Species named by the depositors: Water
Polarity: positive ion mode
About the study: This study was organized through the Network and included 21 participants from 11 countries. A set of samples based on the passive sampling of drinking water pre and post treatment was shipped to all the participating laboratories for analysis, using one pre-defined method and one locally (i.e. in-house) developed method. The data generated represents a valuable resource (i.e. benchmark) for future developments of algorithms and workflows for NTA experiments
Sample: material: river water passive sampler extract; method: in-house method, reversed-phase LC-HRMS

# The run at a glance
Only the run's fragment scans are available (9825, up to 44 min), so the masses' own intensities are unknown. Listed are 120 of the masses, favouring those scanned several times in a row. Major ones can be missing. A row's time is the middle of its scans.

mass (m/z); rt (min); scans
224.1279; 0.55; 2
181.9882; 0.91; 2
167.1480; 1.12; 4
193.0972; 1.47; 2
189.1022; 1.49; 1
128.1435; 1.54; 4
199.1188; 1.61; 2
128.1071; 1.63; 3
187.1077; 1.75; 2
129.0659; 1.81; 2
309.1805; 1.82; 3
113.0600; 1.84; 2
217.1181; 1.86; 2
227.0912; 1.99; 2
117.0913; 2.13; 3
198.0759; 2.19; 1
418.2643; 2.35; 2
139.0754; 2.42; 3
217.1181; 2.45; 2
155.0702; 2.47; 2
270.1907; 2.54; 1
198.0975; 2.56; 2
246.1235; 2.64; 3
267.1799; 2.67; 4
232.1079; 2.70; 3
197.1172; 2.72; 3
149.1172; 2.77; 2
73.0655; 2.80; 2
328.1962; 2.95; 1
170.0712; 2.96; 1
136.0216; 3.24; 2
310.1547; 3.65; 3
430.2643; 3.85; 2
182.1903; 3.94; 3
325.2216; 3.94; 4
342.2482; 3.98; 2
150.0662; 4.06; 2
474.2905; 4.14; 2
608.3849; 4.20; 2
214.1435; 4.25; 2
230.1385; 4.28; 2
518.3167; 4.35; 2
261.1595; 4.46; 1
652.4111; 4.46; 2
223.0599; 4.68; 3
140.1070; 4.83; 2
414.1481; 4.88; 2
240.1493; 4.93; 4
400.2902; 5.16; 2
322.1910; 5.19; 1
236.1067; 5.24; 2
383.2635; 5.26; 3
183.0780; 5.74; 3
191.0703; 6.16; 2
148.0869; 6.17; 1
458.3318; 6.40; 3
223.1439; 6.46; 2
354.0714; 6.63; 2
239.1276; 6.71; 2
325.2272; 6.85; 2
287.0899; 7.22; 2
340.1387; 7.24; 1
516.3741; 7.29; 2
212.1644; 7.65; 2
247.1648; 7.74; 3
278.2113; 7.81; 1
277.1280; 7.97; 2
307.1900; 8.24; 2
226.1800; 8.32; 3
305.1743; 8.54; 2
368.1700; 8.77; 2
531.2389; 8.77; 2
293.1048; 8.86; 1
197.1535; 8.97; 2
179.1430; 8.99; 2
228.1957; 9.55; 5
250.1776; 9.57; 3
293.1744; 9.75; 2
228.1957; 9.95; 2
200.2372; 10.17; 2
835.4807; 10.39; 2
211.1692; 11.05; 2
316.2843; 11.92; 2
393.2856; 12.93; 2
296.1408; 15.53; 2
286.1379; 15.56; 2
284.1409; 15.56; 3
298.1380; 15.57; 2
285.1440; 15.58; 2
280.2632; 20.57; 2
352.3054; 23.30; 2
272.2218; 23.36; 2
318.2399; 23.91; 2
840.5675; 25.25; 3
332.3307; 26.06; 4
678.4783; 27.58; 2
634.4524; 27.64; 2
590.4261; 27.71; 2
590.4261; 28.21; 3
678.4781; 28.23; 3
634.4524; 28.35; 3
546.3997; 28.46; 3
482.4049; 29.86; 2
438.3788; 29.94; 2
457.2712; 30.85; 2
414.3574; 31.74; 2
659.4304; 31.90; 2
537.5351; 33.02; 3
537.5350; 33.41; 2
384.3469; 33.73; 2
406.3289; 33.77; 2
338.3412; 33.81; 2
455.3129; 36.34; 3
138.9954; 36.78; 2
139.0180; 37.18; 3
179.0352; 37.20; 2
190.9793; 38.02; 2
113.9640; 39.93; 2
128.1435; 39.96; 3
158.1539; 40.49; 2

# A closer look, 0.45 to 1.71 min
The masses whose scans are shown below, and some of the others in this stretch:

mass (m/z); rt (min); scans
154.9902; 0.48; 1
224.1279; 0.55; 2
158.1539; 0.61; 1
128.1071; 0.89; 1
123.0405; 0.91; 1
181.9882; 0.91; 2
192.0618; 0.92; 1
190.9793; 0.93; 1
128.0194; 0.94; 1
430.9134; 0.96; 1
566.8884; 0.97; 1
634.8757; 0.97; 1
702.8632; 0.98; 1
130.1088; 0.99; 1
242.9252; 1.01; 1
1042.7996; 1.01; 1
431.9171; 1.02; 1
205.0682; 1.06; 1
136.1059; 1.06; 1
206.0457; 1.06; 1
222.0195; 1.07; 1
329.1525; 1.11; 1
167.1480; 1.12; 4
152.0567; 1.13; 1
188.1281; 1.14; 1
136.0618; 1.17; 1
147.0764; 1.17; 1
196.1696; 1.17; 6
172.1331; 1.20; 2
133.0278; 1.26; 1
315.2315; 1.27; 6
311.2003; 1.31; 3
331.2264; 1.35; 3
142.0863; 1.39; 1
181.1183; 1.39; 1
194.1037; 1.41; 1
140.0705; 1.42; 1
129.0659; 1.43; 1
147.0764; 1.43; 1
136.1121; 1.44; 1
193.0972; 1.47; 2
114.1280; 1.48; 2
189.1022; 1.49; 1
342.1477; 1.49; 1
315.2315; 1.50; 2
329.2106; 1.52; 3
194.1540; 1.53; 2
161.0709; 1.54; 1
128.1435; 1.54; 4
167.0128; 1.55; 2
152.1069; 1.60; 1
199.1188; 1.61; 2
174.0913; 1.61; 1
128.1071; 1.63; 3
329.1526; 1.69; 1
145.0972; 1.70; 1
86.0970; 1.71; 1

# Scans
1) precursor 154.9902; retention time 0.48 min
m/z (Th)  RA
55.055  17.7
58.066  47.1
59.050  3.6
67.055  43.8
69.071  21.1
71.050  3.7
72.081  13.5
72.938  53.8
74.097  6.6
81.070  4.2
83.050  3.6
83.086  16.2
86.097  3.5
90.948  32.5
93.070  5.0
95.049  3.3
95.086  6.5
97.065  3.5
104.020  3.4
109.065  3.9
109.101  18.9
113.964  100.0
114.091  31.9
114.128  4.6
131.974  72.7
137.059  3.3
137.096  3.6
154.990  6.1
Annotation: Reads as iron adduct ion (FeC4H7N2O+).

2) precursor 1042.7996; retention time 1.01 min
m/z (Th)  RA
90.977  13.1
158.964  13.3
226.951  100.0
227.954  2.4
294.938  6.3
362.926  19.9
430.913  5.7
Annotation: Reads as salt cluster ion.

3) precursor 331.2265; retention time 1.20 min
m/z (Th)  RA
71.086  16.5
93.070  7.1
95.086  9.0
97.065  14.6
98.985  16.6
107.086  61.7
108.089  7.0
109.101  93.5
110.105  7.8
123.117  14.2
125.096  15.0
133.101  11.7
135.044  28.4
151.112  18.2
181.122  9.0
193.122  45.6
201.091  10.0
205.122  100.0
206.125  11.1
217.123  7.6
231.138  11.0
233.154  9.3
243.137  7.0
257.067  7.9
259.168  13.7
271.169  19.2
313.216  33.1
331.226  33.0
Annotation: Composition C21H31O3+; not identified further.
Annotated peaks: 71.086 C5H11+; 93.070 C7H9+; 95.086 C7H11+; 97.065 C6H9O+; 107.086 C8H11+; 109.101 C8H13+; 123.117 C9H15+; 125.096 C8H13O+; 133.101 C10H13+; 135.044 C8H7O2+; 151.112 C10H15O+; 181.122 C11H17O2+; 193.122 C12H17O2+; 201.091 C13H13O2+; 205.122 C13H17O2+; 217.123 C14H17O2+; 231.138 C15H19O2+; 233.154 C15H21O2+ (C6H10O lost); 243.137 C16H19O2+ (C5H12O lost); 271.169 C18H23O2+ (C3H8O lost); 313.216 C21H29O2+ (H2O lost); 331.226 C21H31O3+ precursor

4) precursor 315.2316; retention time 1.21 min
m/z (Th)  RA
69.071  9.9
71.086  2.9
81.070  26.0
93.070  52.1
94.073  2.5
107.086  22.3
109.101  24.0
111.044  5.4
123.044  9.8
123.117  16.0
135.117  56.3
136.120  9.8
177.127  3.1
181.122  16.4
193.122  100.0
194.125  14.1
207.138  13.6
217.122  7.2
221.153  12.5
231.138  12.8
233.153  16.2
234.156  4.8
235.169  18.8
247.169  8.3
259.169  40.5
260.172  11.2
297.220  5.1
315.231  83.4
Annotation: Likely formula C21H30O2 ([M+H]+, ion C21H31O2+).
Structure candidates for C21H30O2 [M+H]+, most likely first: delta9-Tetrahydrocannabinol, CCCCCc1cc(O)c2c(c1)OC(C)(C)C1CCC(C)=CC21: 0.21; Cannabidiol, C=C(C)C1CCC(C)=CC1c1c(O)cc(CCCCC)cc1O: 0.19; Isotetrahydrocannabinol, C=C(C)C1CCC2(C)CC1c1c(O)cc(CCCCC)cc1O2: 0.04; C=C(C)C1CCC=C(C)C1c1c(O)cc(CCCCC)cc1O: 0.04; CC=CC1CCC(C)=CC1c1c(O)cc(CCCCC)cc1O: 0.04; none of these: 0.48
Annotated peaks: 69.071 C5H9+; 81.070 C6H9+; 93.070 C7H9+; 107.086 C8H11+; 109.101 C8H13+; 111.044 C6H7O2+; 123.044 C7H7O2+; 123.117 C9H15+; 135.117 C10H15+; 181.122 C11H17O2+; 193.122 C12H17O2+; 207.138 C13H19O2+; 217.122 C14H17O2+ (C7H14 lost); 221.153 C14H21O2+ (C7H10 lost); 231.138 C15H19O2+ (C6H12 lost); 233.153 C15H21O2+ (C6H10 lost); 235.169 C15H23O2+ (C6H8 lost); 247.169 C16H23O2+ (C5H8 lost); 259.169 C17H23O2+ (C4H8 lost); 315.231 C21H31O2+ precursor

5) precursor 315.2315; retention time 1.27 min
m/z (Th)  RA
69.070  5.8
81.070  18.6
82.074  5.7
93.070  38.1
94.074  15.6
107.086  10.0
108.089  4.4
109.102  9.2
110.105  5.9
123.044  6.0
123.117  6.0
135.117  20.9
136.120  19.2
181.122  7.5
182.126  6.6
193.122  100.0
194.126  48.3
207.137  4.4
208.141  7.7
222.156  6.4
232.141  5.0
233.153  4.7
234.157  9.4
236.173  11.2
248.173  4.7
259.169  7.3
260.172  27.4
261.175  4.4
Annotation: Likely formula C21H30O2 ([M+H]+, ion C21H31O2+).
Structure candidates for C21H30O2 [M+H]+, most likely first: delta9-Tetrahydrocannabinol, CCCCCc1cc(O)c2c(c1)OC(C)(C)C1CCC(C)=CC21: 0.20; Cannabidiol, C=C(C)C1CCC(C)=CC1c1c(O)cc(CCCCC)cc1O: 0.19; Isotetrahydrocannabinol, C=C(C)C1CCC2(C)CC1c1c(O)cc(CCCCC)cc1O2: 0.04; C=C(C)C1CCC=C(C)C1c1c(O)cc(CCCCC)cc1O: 0.04; CC=CC1CCC(C)=CC1c1c(O)cc(CCCCC)cc1O: 0.04; none of these: 0.49
Annotated peaks: 69.070 C5H9+; 81.070 C6H9+; 93.070 C7H9+; 107.086 C8H11+; 109.102 C8H13+; 123.044 C7H7O2+; 123.117 C9H15+; 135.117 C10H15+; 181.122 C11H17O2+; 193.122 C12H17O2+; 207.137 C13H19O2+; 259.169 C17H23O2+ (C4H8 lost)

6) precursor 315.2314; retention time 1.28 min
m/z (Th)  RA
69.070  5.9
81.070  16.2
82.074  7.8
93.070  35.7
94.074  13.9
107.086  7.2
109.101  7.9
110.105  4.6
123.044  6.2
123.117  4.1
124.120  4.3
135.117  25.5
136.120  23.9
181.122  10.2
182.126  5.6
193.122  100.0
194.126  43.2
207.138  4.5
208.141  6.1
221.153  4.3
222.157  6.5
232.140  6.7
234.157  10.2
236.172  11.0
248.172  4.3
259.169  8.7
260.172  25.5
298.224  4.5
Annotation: Likely formula C21H30O2 ([M+H]+, ion C21H31O2+).
Structure candidates for C21H30O2 [M+H]+, most likely first: delta9-Tetrahydrocannabinol, CCCCCc1cc(O)c2c(c1)OC(C)(C)C1CCC(C)=CC21: 0.20; Cannabidiol, C=C(C)C1CCC(C)=CC1c1c(O)cc(CCCCC)cc1O: 0.19; Isotetrahydrocannabinol, C=C(C)C1CCC2(C)CC1c1c(O)cc(CCCCC)cc1O2: 0.04; C=C(C)C1CCC=C(C)C1c1c(O)cc(CCCCC)cc1O: 0.04; CC=CC1CCC(C)=CC1c1c(O)cc(CCCCC)cc1O: 0.04; none of these: 0.49
Annotated peaks: 69.070 C5H9+; 81.070 C6H9+; 93.070 C7H9+; 107.086 C8H11+; 109.101 C8H13+; 123.044 C7H7O2+; 123.117 C9H15+; 135.117 C10H15+; 181.122 C11H17O2+; 193.122 C12H17O2+; 207.138 C13H19O2+; 221.153 C14H21O2+ (C7H10 lost); 259.169 C17H23O2+ (C4H8 lost)

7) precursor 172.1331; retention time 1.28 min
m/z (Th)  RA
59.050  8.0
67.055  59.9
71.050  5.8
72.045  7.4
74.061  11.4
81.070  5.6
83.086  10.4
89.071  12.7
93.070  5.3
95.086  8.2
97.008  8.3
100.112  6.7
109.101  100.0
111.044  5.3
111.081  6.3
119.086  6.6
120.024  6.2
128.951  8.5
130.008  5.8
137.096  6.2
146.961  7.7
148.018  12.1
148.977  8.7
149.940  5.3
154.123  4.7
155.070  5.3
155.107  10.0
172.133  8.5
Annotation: Composition C9H18NO2+; not identified further.
Annotated peaks: 59.050 C3H7O+; 67.055 C5H7+; 71.050 C4H7O+; 81.070 C6H9+ (C3H9NO2 lost); 83.086 C6H11+ (C3H7NO2 lost); 93.070 C7H9+; 95.086 C7H11+ (C2H7NO2 lost); 109.101 C8H13+ (CH5NO2 lost); 111.081 C7H11O+ (C2H7NO lost); 119.086 C9H11+ (2 H2O + NH3 lost); 137.096 C9H13O+ (H2O + NH3 lost); 154.123 C9H16NO+ (H2O lost); 155.107 C9H15O2+ (NH3 lost); 172.133 C9H18NO2+ precursor

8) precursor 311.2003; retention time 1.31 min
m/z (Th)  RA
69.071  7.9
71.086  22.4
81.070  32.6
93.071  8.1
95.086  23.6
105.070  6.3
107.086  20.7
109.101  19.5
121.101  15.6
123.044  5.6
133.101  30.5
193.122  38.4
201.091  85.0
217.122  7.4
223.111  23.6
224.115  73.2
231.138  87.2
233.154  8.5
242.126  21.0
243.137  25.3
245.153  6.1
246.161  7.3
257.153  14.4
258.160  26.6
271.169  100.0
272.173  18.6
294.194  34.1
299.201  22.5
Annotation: Composition C21H27O2+; not identified further.
Annotated peaks: 69.071 C5H9+; 71.086 C5H11+; 81.070 C6H9+; 93.071 C7H9+; 95.086 C7H11+; 105.070 C8H9+; 107.086 C8H11+; 109.101 C8H13+; 121.101 C9H13+; 123.044 C7H7O2+; 133.101 C10H13+; 193.122 C12H17O2+; 201.091 C13H13O2+; 217.122 C14H17O2+ (C7H10 lost); 223.111 C16H15O+ (C5H12O lost); 231.138 C15H19O2+ (C6H8 lost); 233.154 C15H21O2+ (C6H6 lost); 243.137 C16H19O2+ (C5H8 lost); 245.153 C16H21O2+ (C5H6 lost); 257.153 C17H21O2+ (C4H6 lost); 271.169 C18H23O2+ (C3H4 lost)

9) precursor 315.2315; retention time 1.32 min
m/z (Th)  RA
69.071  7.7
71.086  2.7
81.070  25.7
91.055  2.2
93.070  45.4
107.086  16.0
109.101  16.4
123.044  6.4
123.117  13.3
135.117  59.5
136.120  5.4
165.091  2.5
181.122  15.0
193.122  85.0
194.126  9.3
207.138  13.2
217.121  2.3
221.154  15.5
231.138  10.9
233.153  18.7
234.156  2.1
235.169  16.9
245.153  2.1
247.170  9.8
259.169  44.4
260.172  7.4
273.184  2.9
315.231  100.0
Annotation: Likely formula C21H30O2 ([M+H]+, ion C21H31O2+).
Structure candidates for C21H30O2 [M+H]+, most likely first: delta9-Tetrahydrocannabinol, CCCCCc1cc(O)c2c(c1)OC(C)(C)C1CCC(C)=CC21: 0.21; Cannabidiol, C=C(C)C1CCC(C)=CC1c1c(O)cc(CCCCC)cc1O: 0.19; Isotetrahydrocannabinol, C=C(C)C1CCC2(C)CC1c1c(O)cc(CCCCC)cc1O2: 0.04; C=C(C)C1CCC=C(C)C1c1c(O)cc(CCCCC)cc1O: 0.04; CC=CC1CCC(C)=CC1c1c(O)cc(CCCCC)cc1O: 0.04; none of these: 0.48
Annotated peaks: 69.071 C5H9+; 81.070 C6H9+; 93.070 C7H9+; 107.086 C8H11+; 109.101 C8H13+; 123.044 C7H7O2+; 123.117 C9H15+; 135.117 C10H15+; 181.122 C11H17O2+; 193.122 C12H17O2+; 207.138 C13H19O2+; 221.154 C14H21O2+ (C7H10 lost); 231.138 C15H19O2+ (C6H12 lost); 233.153 C15H21O2+ (C6H10 lost); 235.169 C15H23O2+ (C6H8 lost); 247.170 C16H23O2+ (C5H8 lost); 259.169 C17H23O2+ (C4H8 lost); 315.231 C21H31O2+ precursor

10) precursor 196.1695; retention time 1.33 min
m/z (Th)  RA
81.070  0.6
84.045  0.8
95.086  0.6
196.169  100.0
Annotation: Composition C12H22NO+; not identified further.
Annotated peaks: 81.070 C6H9+; 84.045 C4H6NO+; 95.086 C7H11+; 196.169 C12H22NO+ precursor

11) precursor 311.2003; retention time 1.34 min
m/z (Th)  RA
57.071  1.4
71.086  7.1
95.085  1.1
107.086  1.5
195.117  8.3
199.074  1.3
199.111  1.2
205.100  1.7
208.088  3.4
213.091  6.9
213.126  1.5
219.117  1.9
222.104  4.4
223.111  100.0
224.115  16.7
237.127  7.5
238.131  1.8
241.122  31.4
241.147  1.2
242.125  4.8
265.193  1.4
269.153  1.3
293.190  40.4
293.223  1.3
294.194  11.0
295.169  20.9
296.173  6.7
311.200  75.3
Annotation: [M+H]+ of C21H26O2: Cannabinol, CCCCCc1cc(O)c2c(c1)OC(C)(C)c1ccc(C)cc1-2, or an isomer much like it. Class: Benzopyrans.
Structure candidates for C21H26O2 [M+H]+, most likely first: Cannabinol, CCCCCc1cc(O)c2c(c1)OC(C)(C)c1ccc(C)cc1-2: 0.37; Cannabinodiol, C=C(C)c1ccc(C)cc1-c1c(O)cc(CCCCC)cc1O: 0.05; 6,6,10-trimethyl-3-pentylbenzo[c]chromen-1-ol, CCCCCc1cc(O)c2c(c1)OC(C)(C)c1cccc(C)c1-2: 0.04; none of these: 0.54
Annotated peaks: 71.086 C5H11+; 195.117 C15H15+; 213.091 C14H13O2+ (C7H14 lost); 223.111 C16H15O+ (C5H12O lost); 237.127 C17H17O+ (C4H10O lost); 241.122 C16H17O2+ (C5H10 lost); 293.190 C21H25O+ (H2O lost); 295.169 C20H23O2+ (CH4 lost); 311.200 C21H27O2+ precursor

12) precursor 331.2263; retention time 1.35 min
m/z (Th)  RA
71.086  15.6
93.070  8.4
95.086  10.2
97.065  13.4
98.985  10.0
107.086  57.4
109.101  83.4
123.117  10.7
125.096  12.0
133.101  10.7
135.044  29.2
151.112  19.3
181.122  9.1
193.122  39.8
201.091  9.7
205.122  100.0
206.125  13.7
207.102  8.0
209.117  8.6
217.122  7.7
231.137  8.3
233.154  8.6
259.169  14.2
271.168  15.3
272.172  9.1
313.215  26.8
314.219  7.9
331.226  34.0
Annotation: Composition C21H31O3+; not identified further.
Annotated peaks: 71.086 C5H11+; 93.070 C7H9+; 95.086 C7H11+; 97.065 C6H9O+; 107.086 C8H11+; 109.101 C8H13+; 123.117 C9H15+; 125.096 C8H13O+; 133.101 C10H13+; 135.044 C8H7O2+; 151.112 C10H15O+; 181.122 C11H17O2+; 193.122 C12H17O2+; 201.091 C13H13O2+; 205.122 C13H17O2+; 207.102 C12H15O3+; 209.117 C12H17O3+; 217.122 C14H17O2+; 231.137 C15H19O2+; 233.154 C15H21O2+ (C6H10O lost); 259.169 C17H23O2+ (C4H8O lost); 331.226 C21H31O3+ precursor

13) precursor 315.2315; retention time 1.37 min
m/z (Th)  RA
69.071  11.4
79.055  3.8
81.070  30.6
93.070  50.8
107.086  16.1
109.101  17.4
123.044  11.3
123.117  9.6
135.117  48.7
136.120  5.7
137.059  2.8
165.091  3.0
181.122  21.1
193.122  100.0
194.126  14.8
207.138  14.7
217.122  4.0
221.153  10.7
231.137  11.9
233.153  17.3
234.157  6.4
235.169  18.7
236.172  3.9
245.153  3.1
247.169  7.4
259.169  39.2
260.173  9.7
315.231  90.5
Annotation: Likely formula C21H30O2 ([M+H]+, ion C21H31O2+).
Structure candidates for C21H30O2 [M+H]+, most likely first: delta9-Tetrahydrocannabinol, CCCCCc1cc(O)c2c(c1)OC(C)(C)C1CCC(C)=CC21: 0.21; Cannabidiol, C=C(C)C1CCC(C)=CC1c1c(O)cc(CCCCC)cc1O: 0.19; Isotetrahydrocannabinol, C=C(C)C1CCC2(C)CC1c1c(O)cc(CCCCC)cc1O2: 0.04; C=C(C)C1CCC=C(C)C1c1c(O)cc(CCCCC)cc1O: 0.04; CC=CC1CCC(C)=CC1c1c(O)cc(CCCCC)cc1O: 0.04; none of these: 0.48
Annotated peaks: 69.071 C5H9+; 81.070 C6H9+; 93.070 C7H9+; 107.086 C8H11+; 109.101 C8H13+; 123.044 C7H7O2+; 123.117 C9H15+; 135.117 C10H15+; 181.122 C11H17O2+; 193.122 C12H17O2+; 207.138 C13H19O2+; 217.122 C14H17O2+ (C7H14 lost); 221.153 C14H21O2+ (C7H10 lost); 231.137 C15H19O2+ (C6H12 lost); 233.153 C15H21O2+ (C6H10 lost); 235.169 C15H23O2+ (C6H8 lost); 247.169 C16H23O2+ (C5H8 lost); 259.169 C17H23O2+ (C4H8 lost); 315.231 C21H31O2+ precursor

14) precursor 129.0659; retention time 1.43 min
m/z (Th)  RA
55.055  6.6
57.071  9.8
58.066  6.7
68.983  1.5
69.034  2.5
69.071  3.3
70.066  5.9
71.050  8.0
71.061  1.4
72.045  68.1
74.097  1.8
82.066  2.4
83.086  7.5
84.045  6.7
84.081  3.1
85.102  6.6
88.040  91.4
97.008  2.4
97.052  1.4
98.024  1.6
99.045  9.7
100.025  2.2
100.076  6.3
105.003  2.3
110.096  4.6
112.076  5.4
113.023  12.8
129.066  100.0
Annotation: Composition C5H9N2O2+; not identified further.
Annotated peaks: 55.055 C4H7+ (CH2N2O2 lost); 57.071 C4H9+ (CN2O2 lost); 58.066 C3H8N+ (C2HNO2 lost); 70.066 C4H8N+ (CHNO2 lost); 71.050 C4H7O+ (CH2N2O lost); 72.045 C3H6NO+ (C2H3NO lost); 84.045 C4H6NO+ (CH3NO lost); 88.040 C3H6NO2+ (C2H3N lost); 129.066 C5H9N2O2+ precursor

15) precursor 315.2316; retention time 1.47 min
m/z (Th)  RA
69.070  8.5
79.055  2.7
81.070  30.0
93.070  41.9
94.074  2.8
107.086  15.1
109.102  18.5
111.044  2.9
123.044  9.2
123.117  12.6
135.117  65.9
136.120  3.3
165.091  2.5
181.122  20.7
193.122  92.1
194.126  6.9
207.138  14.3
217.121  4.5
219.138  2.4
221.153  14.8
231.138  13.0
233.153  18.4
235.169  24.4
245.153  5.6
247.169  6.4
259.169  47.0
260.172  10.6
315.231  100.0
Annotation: Likely formula C21H30O2 ([M+H]+, ion C21H31O2+).
Structure candidates for C21H30O2 [M+H]+, most likely first: delta9-Tetrahydrocannabinol, CCCCCc1cc(O)c2c(c1)OC(C)(C)C1CCC(C)=CC21: 0.21; Cannabidiol, C=C(C)C1CCC(C)=CC1c1c(O)cc(CCCCC)cc1O: 0.19; Isotetrahydrocannabinol, C=C(C)C1CCC2(C)CC1c1c(O)cc(CCCCC)cc1O2: 0.04; C=C(C)C1CCC=C(C)C1c1c(O)cc(CCCCC)cc1O: 0.04; CC=CC1CCC(C)=CC1c1c(O)cc(CCCCC)cc1O: 0.04; none of these: 0.48
Annotated peaks: 69.070 C5H9+; 81.070 C6H9+; 93.070 C7H9+; 107.086 C8H11+; 109.102 C8H13+; 123.044 C7H7O2+; 123.117 C9H15+; 135.117 C10H15+; 181.122 C11H17O2+; 193.122 C12H17O2+; 207.138 C13H19O2+; 217.121 C14H17O2+ (C7H14 lost); 221.153 C14H21O2+ (C7H10 lost); 231.138 C15H19O2+ (C6H12 lost); 233.153 C15H21O2+ (C6H10 lost); 235.169 C15H23O2+ (C6H8 lost); 245.153 C16H21O2+ (C5H10 lost); 247.169 C16H23O2+ (C5H8 lost); 259.169 C17H23O2+ (C4H8 lost); 315.231 C21H31O2+ precursor

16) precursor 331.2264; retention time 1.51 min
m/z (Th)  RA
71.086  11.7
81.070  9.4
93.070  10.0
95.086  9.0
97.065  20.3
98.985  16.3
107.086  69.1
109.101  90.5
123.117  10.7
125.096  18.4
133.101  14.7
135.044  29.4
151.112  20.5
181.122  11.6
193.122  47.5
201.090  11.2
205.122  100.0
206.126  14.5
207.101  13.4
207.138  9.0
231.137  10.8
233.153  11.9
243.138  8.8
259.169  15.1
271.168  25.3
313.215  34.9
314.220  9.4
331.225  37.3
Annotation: Composition C21H31O3+; not identified further.
Annotated peaks: 71.086 C5H11+; 81.070 C6H9+; 93.070 C7H9+; 95.086 C7H11+; 97.065 C6H9O+; 107.086 C8H11+; 109.101 C8H13+; 123.117 C9H15+; 125.096 C8H13O+; 133.101 C10H13+; 135.044 C8H7O2+; 151.112 C10H15O+; 181.122 C11H17O2+; 193.122 C12H17O2+; 205.122 C13H17O2+; 207.101 C12H15O3+; 207.138 C13H19O2+; 233.153 C15H21O2+ (C6H10O lost); 243.138 C16H19O2+ (C5H12O lost); 259.169 C17H23O2+ (C4H8O lost); 271.168 C18H23O2+ (C3H8O lost); 331.225 C21H31O3+ precursor

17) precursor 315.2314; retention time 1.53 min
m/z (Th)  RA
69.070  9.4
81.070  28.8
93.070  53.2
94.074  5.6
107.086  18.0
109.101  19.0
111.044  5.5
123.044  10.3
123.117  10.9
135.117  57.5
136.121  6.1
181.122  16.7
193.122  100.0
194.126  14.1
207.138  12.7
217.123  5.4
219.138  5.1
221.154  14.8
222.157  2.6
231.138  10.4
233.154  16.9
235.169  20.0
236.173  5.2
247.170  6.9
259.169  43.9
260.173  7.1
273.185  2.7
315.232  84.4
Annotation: Likely formula C21H30O2 ([M+H]+, ion C21H31O2+).
Structure candidates for C21H30O2 [M+H]+, most likely first: delta9-Tetrahydrocannabinol, CCCCCc1cc(O)c2c(c1)OC(C)(C)C1CCC(C)=CC21: 0.21; Cannabidiol, C=C(C)C1CCC(C)=CC1c1c(O)cc(CCCCC)cc1O: 0.19; Isotetrahydrocannabinol, C=C(C)C1CCC2(C)CC1c1c(O)cc(CCCCC)cc1O2: 0.04; C=C(C)C1CCC=C(C)C1c1c(O)cc(CCCCC)cc1O: 0.04; CC=CC1CCC(C)=CC1c1c(O)cc(CCCCC)cc1O: 0.04; none of these: 0.48
Annotated peaks: 69.070 C5H9+; 81.070 C6H9+; 93.070 C7H9+; 107.086 C8H11+; 109.101 C8H13+; 111.044 C6H7O2+; 123.044 C7H7O2+; 123.117 C9H15+; 135.117 C10H15+; 181.122 C11H17O2+; 193.122 C12H17O2+; 207.138 C13H19O2+; 217.123 C14H17O2+ (C7H14 lost); 219.138 C14H19O2+ (C7H12 lost); 221.154 C14H21O2+ (C7H10 lost); 231.138 C15H19O2+ (C6H12 lost); 233.154 C15H21O2+ (C6H10 lost); 235.169 C15H23O2+ (C6H8 lost); 247.170 C16H23O2+ (C5H8 lost); 259.169 C17H23O2+ (C4H8 lost); 315.232 C21H31O2+ precursor

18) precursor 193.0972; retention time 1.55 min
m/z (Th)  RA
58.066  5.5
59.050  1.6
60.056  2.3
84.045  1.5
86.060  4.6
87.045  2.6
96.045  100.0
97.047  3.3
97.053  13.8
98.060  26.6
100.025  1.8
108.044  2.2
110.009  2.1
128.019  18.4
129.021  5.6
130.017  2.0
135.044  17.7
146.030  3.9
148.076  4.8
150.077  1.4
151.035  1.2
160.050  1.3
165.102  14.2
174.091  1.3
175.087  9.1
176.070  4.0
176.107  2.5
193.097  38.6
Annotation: Tentative composition C10H13N2O2+.
Annotated peaks: 58.066 C3H8N+; 86.060 C4H8NO+; 96.045 C5H6NO+ (C5H7NO lost); 98.060 C5H8NO+ (C5H5NO lost); 135.044 C8H7O2+ (C2H6N2 lost); 148.076 C9H10NO+ (CH3NO lost); 165.102 C9H13N2O+ (CO lost); 175.087 C10H11N2O+ (H2O lost); 193.097 C10H13N2O2+ precursor

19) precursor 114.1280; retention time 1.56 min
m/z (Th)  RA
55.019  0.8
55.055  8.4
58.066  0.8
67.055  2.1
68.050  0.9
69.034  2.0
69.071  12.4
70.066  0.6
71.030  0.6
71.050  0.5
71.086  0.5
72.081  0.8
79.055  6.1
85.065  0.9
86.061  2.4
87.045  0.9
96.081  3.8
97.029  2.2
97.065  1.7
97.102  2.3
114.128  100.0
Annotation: Composition C7H16N+; not identified further.
Annotated peaks: 55.055 C4H7+ (C3H9N lost); 58.066 C3H8N+ (C4H8 lost); 69.071 C5H9+ (C2H7N lost); 70.066 C4H8N+ (C3H8 lost); 71.086 C5H11+ (C2H5N lost); 72.081 C4H10N+ (C3H6 lost); 97.102 C7H13+ (NH3 lost); 114.128 C7H16N+ precursor

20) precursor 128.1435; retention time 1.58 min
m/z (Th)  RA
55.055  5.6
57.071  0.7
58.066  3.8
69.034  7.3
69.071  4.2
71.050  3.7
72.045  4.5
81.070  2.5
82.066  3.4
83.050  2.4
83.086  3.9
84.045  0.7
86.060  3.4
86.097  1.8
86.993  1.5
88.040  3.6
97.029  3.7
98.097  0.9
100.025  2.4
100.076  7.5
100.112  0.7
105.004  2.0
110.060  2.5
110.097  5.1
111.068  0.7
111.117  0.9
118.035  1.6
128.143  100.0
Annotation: Tentative composition C8H18N+.

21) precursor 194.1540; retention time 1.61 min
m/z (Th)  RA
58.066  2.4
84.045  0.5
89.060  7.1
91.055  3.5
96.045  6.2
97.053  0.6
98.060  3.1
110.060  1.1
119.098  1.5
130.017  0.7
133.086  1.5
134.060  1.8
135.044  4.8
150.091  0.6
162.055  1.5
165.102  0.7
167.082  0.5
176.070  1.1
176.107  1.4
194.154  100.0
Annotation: Fragments with one fitting formula: 150.091 C9H12NO+, 110.060 C6H8NO+, 98.060 C5H8NO+, 96.045 C5H6NO+, 91.055 C7H7+, 84.045 C4H6NO+. Formula: undetermined. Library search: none.

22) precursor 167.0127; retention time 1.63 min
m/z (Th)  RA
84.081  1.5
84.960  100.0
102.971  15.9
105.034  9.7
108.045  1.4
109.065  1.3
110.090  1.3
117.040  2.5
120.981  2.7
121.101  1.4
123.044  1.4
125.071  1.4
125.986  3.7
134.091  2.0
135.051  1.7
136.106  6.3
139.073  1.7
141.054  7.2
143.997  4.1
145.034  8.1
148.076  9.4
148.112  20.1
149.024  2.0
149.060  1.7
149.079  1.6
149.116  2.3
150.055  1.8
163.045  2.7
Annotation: Reads as calcium adduct ion (CaC5H7N2O2+).

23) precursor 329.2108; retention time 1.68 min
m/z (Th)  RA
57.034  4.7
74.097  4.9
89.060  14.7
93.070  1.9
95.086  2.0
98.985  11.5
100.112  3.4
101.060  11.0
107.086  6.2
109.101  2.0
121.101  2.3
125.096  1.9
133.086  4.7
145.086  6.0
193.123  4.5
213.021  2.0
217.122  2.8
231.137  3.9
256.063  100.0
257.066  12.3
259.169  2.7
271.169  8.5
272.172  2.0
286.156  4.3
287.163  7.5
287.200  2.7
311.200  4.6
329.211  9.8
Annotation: Likely formula C21H28O3 ([M+H]+, ion C21H29O3+). Much of the strong signal is not assigned to this ion.

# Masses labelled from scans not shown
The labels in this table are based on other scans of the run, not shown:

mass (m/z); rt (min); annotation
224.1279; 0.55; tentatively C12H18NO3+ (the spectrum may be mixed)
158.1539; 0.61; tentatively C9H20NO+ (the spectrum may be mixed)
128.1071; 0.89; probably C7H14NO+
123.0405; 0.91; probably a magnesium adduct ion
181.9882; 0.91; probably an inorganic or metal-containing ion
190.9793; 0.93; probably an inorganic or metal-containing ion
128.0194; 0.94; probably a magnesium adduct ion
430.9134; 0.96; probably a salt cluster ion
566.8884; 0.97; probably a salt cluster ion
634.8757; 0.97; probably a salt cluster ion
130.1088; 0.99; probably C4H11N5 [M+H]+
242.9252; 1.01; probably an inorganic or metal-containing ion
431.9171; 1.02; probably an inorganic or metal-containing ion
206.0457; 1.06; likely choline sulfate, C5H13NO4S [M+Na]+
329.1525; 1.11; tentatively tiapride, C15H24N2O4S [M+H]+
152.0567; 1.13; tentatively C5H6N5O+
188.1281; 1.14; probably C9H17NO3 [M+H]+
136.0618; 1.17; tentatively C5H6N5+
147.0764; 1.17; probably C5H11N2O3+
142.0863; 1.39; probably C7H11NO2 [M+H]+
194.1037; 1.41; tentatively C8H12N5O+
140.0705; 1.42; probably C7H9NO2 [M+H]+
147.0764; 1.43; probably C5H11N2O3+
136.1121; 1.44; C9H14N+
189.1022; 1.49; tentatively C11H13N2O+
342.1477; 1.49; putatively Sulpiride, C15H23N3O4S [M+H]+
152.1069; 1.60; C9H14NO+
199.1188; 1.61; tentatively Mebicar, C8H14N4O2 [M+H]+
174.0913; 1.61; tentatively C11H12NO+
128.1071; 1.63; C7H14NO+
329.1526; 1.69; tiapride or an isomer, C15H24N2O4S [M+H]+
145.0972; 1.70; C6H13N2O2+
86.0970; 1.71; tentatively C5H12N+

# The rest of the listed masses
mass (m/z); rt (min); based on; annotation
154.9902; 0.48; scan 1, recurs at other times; probably an iron adduct ion (perhaps background, or a peak's tail)
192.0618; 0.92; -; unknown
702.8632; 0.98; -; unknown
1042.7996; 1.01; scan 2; probably a salt cluster ion
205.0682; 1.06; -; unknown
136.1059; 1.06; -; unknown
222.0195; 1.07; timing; probably [M+K]+ of the molecule that gives 206.0457 (likely choline sulfate)
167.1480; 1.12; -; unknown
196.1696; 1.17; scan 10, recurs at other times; C12H22NO+ (perhaps background, or a peak's tail)
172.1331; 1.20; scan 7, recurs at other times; C9H18NO2+ (perhaps background, or a peak's tail)
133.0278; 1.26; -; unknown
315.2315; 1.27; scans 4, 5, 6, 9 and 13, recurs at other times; probably C21H30O2 [M+H]+ (perhaps background, or a peak's tail)
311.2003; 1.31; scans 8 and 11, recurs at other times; Cannabinol or an isomer, C21H26O2 [M+H]+ (perhaps background, or a peak's tail)
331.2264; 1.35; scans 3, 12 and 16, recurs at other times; C21H31O3+ (perhaps background, or a peak's tail)
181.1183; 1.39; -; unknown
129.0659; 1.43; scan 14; C5H9N2O2+
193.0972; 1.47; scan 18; tentatively C10H13N2O2+
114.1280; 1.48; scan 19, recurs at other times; C7H16N+ (perhaps background, or a peak's tail)
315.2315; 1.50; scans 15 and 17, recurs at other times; probably C21H30O2 [M+H]+ (perhaps background, or a peak's tail)
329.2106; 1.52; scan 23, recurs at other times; probably C21H28O3 [M+H]+ (the spectrum may be mixed) (perhaps background, or a peak's tail)
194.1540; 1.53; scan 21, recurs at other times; unknown (perhaps background, or a peak's tail)
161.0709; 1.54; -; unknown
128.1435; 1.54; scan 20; tentatively C8H18N+
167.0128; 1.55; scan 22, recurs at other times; probably a calcium adduct ion (perhaps background, or a peak's tail)

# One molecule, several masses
- At 1.06 min, 2 masses probably come from one molecule, likely choline sulfate (C5H13NO4S): 206.0457 [M+Na]+ and 222.0195 [M+K]+.